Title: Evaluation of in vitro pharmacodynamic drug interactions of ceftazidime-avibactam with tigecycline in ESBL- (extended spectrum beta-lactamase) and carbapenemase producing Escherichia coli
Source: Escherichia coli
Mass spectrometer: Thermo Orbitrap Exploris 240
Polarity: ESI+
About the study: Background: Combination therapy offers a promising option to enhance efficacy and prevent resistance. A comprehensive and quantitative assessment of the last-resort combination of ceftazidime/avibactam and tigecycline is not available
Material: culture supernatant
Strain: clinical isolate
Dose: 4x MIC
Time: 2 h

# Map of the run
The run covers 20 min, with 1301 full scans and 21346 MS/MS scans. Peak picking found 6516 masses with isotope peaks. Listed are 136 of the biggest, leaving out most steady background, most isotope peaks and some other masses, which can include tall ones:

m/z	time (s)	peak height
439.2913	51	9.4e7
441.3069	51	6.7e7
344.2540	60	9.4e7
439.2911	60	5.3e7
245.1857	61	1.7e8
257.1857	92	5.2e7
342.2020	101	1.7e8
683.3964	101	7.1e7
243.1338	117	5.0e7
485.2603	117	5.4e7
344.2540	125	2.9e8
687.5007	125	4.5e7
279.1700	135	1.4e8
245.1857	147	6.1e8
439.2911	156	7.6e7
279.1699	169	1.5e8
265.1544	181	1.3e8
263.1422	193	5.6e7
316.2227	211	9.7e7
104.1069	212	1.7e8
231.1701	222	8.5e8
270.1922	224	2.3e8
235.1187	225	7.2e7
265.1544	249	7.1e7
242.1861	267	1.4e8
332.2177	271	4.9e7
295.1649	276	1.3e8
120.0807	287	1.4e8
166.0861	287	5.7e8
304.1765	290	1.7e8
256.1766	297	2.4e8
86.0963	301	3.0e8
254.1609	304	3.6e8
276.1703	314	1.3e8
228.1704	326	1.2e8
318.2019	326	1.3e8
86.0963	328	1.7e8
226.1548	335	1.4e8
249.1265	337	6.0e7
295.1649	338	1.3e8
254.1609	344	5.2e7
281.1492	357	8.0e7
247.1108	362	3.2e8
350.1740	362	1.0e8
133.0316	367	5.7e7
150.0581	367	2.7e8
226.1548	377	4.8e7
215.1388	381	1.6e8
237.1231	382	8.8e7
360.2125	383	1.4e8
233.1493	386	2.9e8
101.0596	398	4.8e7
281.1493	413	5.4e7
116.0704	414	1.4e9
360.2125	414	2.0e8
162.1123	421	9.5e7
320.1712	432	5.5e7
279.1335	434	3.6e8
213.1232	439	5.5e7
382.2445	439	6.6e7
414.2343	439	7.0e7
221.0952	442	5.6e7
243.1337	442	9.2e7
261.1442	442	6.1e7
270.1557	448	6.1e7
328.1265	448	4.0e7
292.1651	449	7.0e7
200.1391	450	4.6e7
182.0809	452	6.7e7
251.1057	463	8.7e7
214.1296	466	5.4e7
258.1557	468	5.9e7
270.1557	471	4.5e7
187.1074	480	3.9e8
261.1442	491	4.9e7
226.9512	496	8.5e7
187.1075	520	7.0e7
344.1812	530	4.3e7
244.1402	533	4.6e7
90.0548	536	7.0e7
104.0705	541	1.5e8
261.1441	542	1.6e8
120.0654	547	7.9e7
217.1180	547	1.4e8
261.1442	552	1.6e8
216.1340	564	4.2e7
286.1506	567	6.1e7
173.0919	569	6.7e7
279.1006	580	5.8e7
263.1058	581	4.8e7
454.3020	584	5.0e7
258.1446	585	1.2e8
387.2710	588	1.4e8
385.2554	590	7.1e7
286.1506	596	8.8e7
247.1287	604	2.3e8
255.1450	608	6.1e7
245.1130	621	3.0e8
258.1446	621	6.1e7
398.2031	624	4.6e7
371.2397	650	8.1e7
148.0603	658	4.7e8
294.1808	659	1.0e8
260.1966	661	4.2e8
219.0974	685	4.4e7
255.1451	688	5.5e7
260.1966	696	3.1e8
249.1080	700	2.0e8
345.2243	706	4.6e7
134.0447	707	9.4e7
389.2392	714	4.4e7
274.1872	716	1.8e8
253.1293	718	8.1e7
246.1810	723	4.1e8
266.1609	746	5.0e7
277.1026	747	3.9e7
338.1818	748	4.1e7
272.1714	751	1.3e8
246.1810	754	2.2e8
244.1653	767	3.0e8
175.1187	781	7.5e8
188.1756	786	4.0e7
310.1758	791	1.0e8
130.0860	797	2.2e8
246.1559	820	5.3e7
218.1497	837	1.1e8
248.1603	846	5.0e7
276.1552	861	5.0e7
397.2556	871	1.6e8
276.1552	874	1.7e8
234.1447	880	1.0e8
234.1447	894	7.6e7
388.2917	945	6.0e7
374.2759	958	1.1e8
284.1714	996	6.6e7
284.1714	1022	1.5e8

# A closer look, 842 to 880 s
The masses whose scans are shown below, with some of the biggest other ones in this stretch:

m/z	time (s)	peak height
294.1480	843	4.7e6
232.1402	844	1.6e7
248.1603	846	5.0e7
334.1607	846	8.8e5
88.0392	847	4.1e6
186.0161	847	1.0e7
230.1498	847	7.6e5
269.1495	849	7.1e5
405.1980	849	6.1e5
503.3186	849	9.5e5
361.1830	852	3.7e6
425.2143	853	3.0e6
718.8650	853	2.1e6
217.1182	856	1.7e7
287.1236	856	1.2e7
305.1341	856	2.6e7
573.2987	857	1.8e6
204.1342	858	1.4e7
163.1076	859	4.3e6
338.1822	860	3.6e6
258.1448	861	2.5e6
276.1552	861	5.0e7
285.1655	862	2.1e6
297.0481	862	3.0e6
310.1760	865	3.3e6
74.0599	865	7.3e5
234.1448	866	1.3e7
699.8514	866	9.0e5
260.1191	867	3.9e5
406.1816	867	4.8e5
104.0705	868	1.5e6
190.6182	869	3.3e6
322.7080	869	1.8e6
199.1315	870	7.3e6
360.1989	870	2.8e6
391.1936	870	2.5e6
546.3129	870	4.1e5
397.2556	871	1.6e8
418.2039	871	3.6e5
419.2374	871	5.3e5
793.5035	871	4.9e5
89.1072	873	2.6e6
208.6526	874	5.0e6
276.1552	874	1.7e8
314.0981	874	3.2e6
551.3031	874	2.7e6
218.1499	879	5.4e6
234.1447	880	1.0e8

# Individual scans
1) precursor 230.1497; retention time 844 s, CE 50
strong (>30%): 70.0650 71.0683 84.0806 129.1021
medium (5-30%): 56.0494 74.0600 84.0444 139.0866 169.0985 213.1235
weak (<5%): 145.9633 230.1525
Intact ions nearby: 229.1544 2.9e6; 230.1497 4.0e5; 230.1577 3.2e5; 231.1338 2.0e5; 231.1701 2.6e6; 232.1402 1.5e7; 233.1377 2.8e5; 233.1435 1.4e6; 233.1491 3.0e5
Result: Composition C10H20N3O3+; not identified further. Confidence 1.00.
Chance of each structure for C10H21N3O4 [M+H-H2O]+:
  Thr-Lys, CC(O)C(N)C(=O)NC(CCCCN)C(=O)O 0.23
  Lysyl threonine, CC(O)C(NC(=O)C(N)CCCCN)C(=O)O 0.03
  none of these 0.74
Fragment ions:
  56.0494 = C3H6N+
  70.0650 = C4H8N+
  74.0600 = C3H8NO+
  84.0444 = C4H6NO+
  84.0806 = C5H10N+
  129.1021 = C6H13N2O+
  139.0866 = C7H11N2O+
  213.1235 = C10H17N2O3+
  230.1525 = C10H20N3O3+ precursor

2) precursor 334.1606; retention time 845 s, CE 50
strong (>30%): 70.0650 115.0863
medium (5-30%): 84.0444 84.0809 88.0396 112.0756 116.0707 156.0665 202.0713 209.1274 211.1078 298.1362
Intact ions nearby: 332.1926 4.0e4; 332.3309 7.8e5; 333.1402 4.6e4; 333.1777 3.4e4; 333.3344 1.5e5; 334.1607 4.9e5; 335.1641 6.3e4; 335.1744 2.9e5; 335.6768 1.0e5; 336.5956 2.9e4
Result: Likely formula C13H23N3O7 ([M+H]+, ion C13H24N3O7+). Confidence 0.98.
Fragment ions:
  70.0650 = C4H8N+
  84.0444 = C4H6NO+
  84.0809 = C5H10N+
  88.0396 = C3H6NO2+
  112.0756 = C6H10NO+
  115.0863 = C5H11N2O+
  116.0707 = C5H10NO2+
  202.0713 = C8H12NO5+
  209.1274 = C11H17N2O2+
  211.1078 = C10H15N2O3+

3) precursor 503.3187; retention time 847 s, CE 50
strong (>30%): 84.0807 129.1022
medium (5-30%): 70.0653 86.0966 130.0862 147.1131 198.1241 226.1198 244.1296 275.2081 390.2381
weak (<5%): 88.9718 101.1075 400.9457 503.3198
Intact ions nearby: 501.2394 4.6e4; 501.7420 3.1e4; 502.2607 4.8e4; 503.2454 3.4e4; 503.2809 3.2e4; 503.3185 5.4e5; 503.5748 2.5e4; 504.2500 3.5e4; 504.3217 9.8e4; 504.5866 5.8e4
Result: Likely formula C22H42N6O7 ([M+H]+, ion C22H43N6O7+). Confidence 1.00. Likely class: Polypeptides.
Chance of each structure for C22H42N6O7 [M+H]+:
  CCC(C)C(N)C(=O)NC(CC(=O)O)C(=O)NC(CCCCN)C(=O)NC(CCCCN)C(=O)O (in silico) 0.09
  CC(C)CC(N)C(=O)NC(CC(=O)O)C(=O)NC(CCCCN)C(=O)NC(CCCCN)C(=O)O (in silico) 0.03
  none of these 0.88
Fragment ions:
  70.0653 = C4H8N+
  84.0807 = C5H10N+
  86.0966 = C5H12N+
  101.1075 = C5H13N2+
  129.1022 = C6H13N2O+
  130.0862 = C6H12NO2+
  147.1131 = C6H15N2O2+
  198.1241 = C9H16N3O2+
  226.1198 = C12H18O4+•
  244.1296 = C10H18N3O4+
  275.2081 = C12H27N4O3+
  390.2381 = C21H32N3O4+
  503.3198 = C22H43N6O7+ precursor

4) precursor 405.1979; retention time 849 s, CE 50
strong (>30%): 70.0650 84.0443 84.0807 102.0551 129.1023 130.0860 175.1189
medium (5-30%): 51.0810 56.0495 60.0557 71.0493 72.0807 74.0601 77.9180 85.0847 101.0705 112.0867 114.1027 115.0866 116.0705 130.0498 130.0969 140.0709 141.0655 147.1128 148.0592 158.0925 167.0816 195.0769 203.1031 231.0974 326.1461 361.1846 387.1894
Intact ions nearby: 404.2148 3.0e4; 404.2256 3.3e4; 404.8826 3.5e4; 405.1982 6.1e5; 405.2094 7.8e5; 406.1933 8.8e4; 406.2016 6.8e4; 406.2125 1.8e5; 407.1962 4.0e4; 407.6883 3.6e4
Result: Likely formula C16H28N4O8 ([M+H]+, ion C16H29N4O8+). Confidence 0.96.
Fragment ions:
  56.0495 = C3H6N+
  70.0650 = C4H8N+
  71.0493 = C4H7O+
  72.0807 = C4H10N+
  74.0601 = C3H8NO+
  84.0443 = C4H6NO+
  84.0807 = C5H10N+
  101.0705 = C4H9N2O+
  102.0551 = C4H8NO2+
  112.0867 = C5H10N3+
  114.1027 = C5H12N3+
  115.0866 = C5H11N2O+
  116.0705 = C5H10NO2+
  129.1023 = C6H13N2O+
  130.0498 = C5H8NO3+
  130.0860 = C6H12NO2+
  130.0969 = C5H12N3O+
  140.0709 = C7H10NO2+
  141.0655 = C6H9N2O2+
  147.1128 = C6H15N2O2+
  158.0925 = C6H12N3O2+
  167.0816 = C8H11N2O2+
  175.1189 = C6H15N4O2+
  195.0769 = C9H11N2O3+
  203.1031 = C8H15N2O4+
  231.0974 = C9H15N2O5+

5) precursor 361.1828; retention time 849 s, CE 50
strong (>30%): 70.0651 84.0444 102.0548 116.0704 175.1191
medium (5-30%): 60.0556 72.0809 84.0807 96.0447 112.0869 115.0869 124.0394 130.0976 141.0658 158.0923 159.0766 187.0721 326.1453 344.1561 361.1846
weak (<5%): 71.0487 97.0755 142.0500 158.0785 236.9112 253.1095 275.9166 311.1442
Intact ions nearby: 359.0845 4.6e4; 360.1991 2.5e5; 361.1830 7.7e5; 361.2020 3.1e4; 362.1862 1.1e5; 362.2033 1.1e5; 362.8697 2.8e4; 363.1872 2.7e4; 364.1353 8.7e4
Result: Likely formula C13H24N6O6 ([M+H]+, ion C13H25N6O6+). Confidence 1.00.
Chance of each structure for C13H24N6O6 [M+H]+:
  GER, NCC(=O)NC(CCC(=O)O)C(=O)NC(CCCN=C(N)N)C(=O)O 0.48
  none of these 0.52
Fragment ions:
  70.0651 = C4H8N+
  71.0487 = C4H7O+
  72.0809 = C4H10N+
  84.0444 = C4H6NO+
  84.0807 = C5H10N+
  96.0447 = C5H6NO+
  97.0755 = C5H9N2+
  102.0548 = C4H8NO2+
  112.0869 = C5H10N3+
  115.0869 = C5H11N2O+
  116.0704 = C5H10NO2+
  124.0394 = C6H6NO2+
  130.0976 = C5H12N3O+
  141.0658 = C6H9N2O2+
  142.0500 = C6H8NO3+
  158.0923 = C6H12N3O2+
  159.0766 = C6H11N2O3+
  175.1191 = C6H15N4O2+
  326.1453 = C13H20N5O5+
  344.1561 = C13H22N5O6+
  361.1846 = C13H25N6O6+ precursor

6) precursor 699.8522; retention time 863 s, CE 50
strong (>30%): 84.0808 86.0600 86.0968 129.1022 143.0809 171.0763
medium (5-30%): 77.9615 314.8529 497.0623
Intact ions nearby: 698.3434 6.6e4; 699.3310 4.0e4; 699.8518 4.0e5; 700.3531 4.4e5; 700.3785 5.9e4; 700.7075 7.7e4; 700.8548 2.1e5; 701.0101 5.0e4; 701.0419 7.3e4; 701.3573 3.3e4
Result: Small ions: 171.0763 C7H11N2O3+, 129.1022 C6H13N2O+, 86.0968 C5H12N+, 86.0600 C4H8NO+, 84.0808 C5H10N+. Commonly read as 86.0968 (leucine or isoleucine immonium), 84.0808 (lysine or pipecolate immonium), though other structures fit.

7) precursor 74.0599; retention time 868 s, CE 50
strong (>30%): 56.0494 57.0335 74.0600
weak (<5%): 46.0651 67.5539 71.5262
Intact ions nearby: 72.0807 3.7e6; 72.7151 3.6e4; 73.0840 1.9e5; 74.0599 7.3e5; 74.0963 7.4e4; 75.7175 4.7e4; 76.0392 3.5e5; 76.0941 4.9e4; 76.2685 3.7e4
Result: Likely formula C3H7NO ([M+H]+, ion C3H8NO+). Confidence 0.89.
Chance of each structure for C3H7NO [M+H]+:
  Aminoacetone, CC(=O)CN 0.39
  Propanamide, CCC(N)=O 0.09
  2-aminoprop-2-en-1-ol, C=C(N)CO 0.03
  none of these 0.49
Fragment ions:
  46.0651 = C2H8N+
  56.0494 = C3H6N+
  57.0335 = C3H5O+
  74.0600 = C3H8NO+ precursor

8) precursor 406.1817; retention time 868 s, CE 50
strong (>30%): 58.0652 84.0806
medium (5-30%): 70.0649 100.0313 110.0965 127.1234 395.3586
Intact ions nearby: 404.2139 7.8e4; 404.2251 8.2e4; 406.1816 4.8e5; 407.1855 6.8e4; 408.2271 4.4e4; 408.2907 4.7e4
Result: Tentative formulas, best first: C16H28N3O9+ 0.88. If right, neutral C16H27N3O9, [M+H]+. Under C16H28N3O9+: assigned ions: 127.1234 C7H15N2+, 110.0965 C7H12N+, 84.0806 C5H10N+, 70.0649 C4H8N+, 58.0652 C3H8N+.

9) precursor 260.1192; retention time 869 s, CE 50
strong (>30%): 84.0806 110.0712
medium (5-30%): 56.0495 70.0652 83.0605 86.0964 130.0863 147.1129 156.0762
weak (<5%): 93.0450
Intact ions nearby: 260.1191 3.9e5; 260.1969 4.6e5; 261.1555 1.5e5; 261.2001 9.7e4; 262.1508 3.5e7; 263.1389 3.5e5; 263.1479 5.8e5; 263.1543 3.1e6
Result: Small ions: 147.1129 C6H15N2O2+, 110.0712 C5H8N3+, 83.0605 C4H7N2+, 70.0652 C4H8N+, 56.0495 C3H6N+. Commonly read as 110.0712 (histidine immonium), though other structures fit. The spectrum may be mixed.

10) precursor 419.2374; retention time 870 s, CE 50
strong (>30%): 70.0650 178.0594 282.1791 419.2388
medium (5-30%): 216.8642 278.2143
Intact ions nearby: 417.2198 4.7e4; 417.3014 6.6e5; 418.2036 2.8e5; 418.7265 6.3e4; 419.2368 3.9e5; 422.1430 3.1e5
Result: Likely formula C18H32N6O4 ([M+Na]+, ion C18H32N6NaO4+). Confidence 0.94.
Fragment ions:
  70.0650 = C4H8N+
  282.1791 = C12H25N3NaO3+
  419.2388 = C18H32N6NaO4+ precursor

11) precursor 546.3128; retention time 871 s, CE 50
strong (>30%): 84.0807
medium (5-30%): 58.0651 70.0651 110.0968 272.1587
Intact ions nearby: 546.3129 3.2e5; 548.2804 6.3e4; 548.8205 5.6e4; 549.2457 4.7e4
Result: Small ions: 110.0968 C7H12N+, 84.0807 C5H10N+, 70.0651 C4H8N+, 58.0651 C3H8N+. Commonly read as 84.0807 (lysine or pipecolate immonium), 70.0651 (proline immonium), though other structures fit.

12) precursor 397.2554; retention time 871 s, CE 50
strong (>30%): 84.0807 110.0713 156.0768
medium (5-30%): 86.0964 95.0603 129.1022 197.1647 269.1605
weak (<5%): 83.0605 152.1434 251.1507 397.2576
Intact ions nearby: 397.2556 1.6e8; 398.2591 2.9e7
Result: Elutes with scan 10, and the two masses fit one molecule, C18H32N6O4, as [M+Na]+ there and [M+H]+ here. Tentatively CC(C)CC(NC(=O)C(Cc1cnc[nH]1)NC(=O)C(N)CCCCN)C(=O)O or a related isomer (C18H32N6O4, [M+H]+). Confidence 0.53.
Fragment ions:
  84.0807 = C5H10N+
  86.0964 = C5H12N+
  95.0603 = C5H7N2+
  110.0713 = C5H8N3+
  129.1022 = C6H13N2O+
  152.1434 = C10H18N+
  156.0768 = C6H10N3O2+
  197.1647 = C11H21N2O+
  269.1605 = C12H21N4O3+
  397.2576 = C18H33N6O4+ precursor

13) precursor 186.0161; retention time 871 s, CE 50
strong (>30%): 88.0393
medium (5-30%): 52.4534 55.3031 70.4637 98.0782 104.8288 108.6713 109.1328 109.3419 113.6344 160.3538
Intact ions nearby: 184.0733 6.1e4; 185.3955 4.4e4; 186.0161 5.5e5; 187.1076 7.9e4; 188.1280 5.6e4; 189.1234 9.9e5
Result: Likely formula C3H8NO6P ([M+H]+, ion C3H9NO6P+). Some main peaks are unassigned, so the spectrum may be mixed.

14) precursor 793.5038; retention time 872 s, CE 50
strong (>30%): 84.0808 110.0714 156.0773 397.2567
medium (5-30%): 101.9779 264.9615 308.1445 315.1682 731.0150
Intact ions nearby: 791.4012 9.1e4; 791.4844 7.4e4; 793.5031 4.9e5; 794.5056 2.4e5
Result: Appears at about the same time as scan 12, and the two masses fit one molecule, C18H32N6O4, as [M+H]+ there and [2M+H]+ here. That would make the ion C36H65N12O8+.
Fragment ions:
  84.0808 = C5H10N+
  110.0714 = C5H8N3+
  156.0773 = C6H10N3O2+
  308.1445 = C11H22N3O7+
  315.1682 = C14H19N8O+
  397.2567 = C19H29N10+

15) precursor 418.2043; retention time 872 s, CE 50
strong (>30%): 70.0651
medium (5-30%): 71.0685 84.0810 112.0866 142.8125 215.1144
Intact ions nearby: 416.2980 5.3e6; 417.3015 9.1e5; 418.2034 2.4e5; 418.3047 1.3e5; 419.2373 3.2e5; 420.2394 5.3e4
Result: Small ions: 112.0866 C5H10N3+, 84.0810 C5H10N+, 70.0651 C4H8N+. Commonly read as 84.0810 (lysine or pipecolate immonium), 70.0651 (proline immonium), though other structures fit.

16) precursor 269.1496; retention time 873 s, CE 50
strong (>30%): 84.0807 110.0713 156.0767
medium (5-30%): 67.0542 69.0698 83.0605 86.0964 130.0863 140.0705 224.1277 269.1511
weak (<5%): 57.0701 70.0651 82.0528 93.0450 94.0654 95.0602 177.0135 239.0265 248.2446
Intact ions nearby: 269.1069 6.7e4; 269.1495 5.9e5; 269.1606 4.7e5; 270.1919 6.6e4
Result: Ion formula probably C13H21N2O4+.

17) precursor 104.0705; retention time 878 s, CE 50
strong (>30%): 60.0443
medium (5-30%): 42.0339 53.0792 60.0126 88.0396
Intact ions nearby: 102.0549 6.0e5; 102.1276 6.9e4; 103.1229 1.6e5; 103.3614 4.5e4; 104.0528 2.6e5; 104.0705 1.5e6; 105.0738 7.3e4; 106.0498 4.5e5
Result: Composition C4H10NO2+; not identified further. Confidence 0.99.
Fragment ions:
  42.0339 = C2H4N+
  60.0443 = C2H6NO+
  88.0396 = C3H6NO2+

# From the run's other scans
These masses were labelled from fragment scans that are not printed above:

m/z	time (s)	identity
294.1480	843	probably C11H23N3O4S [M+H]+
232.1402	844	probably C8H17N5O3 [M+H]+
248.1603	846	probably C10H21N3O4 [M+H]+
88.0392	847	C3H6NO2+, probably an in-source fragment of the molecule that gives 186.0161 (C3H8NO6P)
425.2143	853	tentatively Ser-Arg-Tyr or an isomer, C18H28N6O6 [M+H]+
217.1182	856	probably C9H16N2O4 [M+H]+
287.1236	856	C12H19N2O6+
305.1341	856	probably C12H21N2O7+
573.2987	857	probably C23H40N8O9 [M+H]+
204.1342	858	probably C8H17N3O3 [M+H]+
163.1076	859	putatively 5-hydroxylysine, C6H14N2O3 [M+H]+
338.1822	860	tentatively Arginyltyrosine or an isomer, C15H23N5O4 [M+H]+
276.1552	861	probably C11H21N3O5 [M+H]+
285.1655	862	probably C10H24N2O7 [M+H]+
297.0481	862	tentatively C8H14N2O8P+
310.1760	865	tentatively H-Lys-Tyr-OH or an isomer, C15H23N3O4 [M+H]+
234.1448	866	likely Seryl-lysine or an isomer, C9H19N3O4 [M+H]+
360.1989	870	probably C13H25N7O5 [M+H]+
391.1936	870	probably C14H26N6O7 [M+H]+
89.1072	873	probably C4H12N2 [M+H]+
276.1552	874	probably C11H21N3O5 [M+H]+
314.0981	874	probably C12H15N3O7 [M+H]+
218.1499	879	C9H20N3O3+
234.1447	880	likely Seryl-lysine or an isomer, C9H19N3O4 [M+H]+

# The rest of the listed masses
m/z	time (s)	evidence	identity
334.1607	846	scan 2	probably C13H23N3O7 [M+H]+
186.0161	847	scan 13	probably C3H8NO6P [M+H]+ (the spectrum may be mixed)
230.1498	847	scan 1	C10H20N3O3+
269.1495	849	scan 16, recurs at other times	tentatively C13H21N2O4+ (perhaps background, or a peak's tail)
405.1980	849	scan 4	probably C16H28N4O8 [M+H]+
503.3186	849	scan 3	probably C22H42N6O7 [M+H]+
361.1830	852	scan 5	probably C13H24N6O6 [M+H]+
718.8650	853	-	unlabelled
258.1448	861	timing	probably [M+H-H2O]+ of the molecule that gives 276.1552 (C11H21N3O5)
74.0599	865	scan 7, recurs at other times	probably C3H7NO [M+H]+ (perhaps background, or a peak's tail)
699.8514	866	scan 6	unlabelled
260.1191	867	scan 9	unlabelled
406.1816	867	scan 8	unlabelled
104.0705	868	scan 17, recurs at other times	C4H10NO2+ (perhaps background, or a peak's tail)
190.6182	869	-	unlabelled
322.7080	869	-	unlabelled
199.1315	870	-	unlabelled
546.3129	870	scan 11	unlabelled
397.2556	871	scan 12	tentatively CC(C)CC(NC(=O)C(Cc1cnc[nH]1)NC(=O)C(N)CCCCN)C(=O)O or an isomer, C18H32N6O4 [M+H]+
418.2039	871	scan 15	unlabelled
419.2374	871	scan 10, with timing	probably [M+Na]+ of the molecule that gives 397.2556 (C18H32N6O4)
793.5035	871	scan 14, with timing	probably [2M+H]+ of the molecule that gives 397.2556 (C18H32N6O4)
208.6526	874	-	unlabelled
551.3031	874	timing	probably [2M+H]+ of the molecule that gives 276.1552 (C11H21N3O5)

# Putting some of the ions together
- At 847 s, 2 masses probably come from one molecule, C3H8NO6P: 186.0161 [M+H]+ and 88.0392 fragment.
- At 861 s, 2 masses probably come from one molecule, C11H21N3O5: 276.1552 [M+H]+ and 258.1448 [M+H-H2O]+.
- At 871 s, 3 masses probably come from one molecule, tentatively CC(C)CC(NC(=O)C(Cc1cnc[nH]1)NC(=O)C(N)CCCCN)C(=O)O or an isomer (C18H32N6O4): 397.2556 [M+H]+, 419.2374 [M+Na]+ and 793.5035 [2M+H]+.
- At 874 s, 2 masses probably come from one molecule, C11H21N3O5: 276.1552 [M+H]+ and 551.3031 [2M+H]+.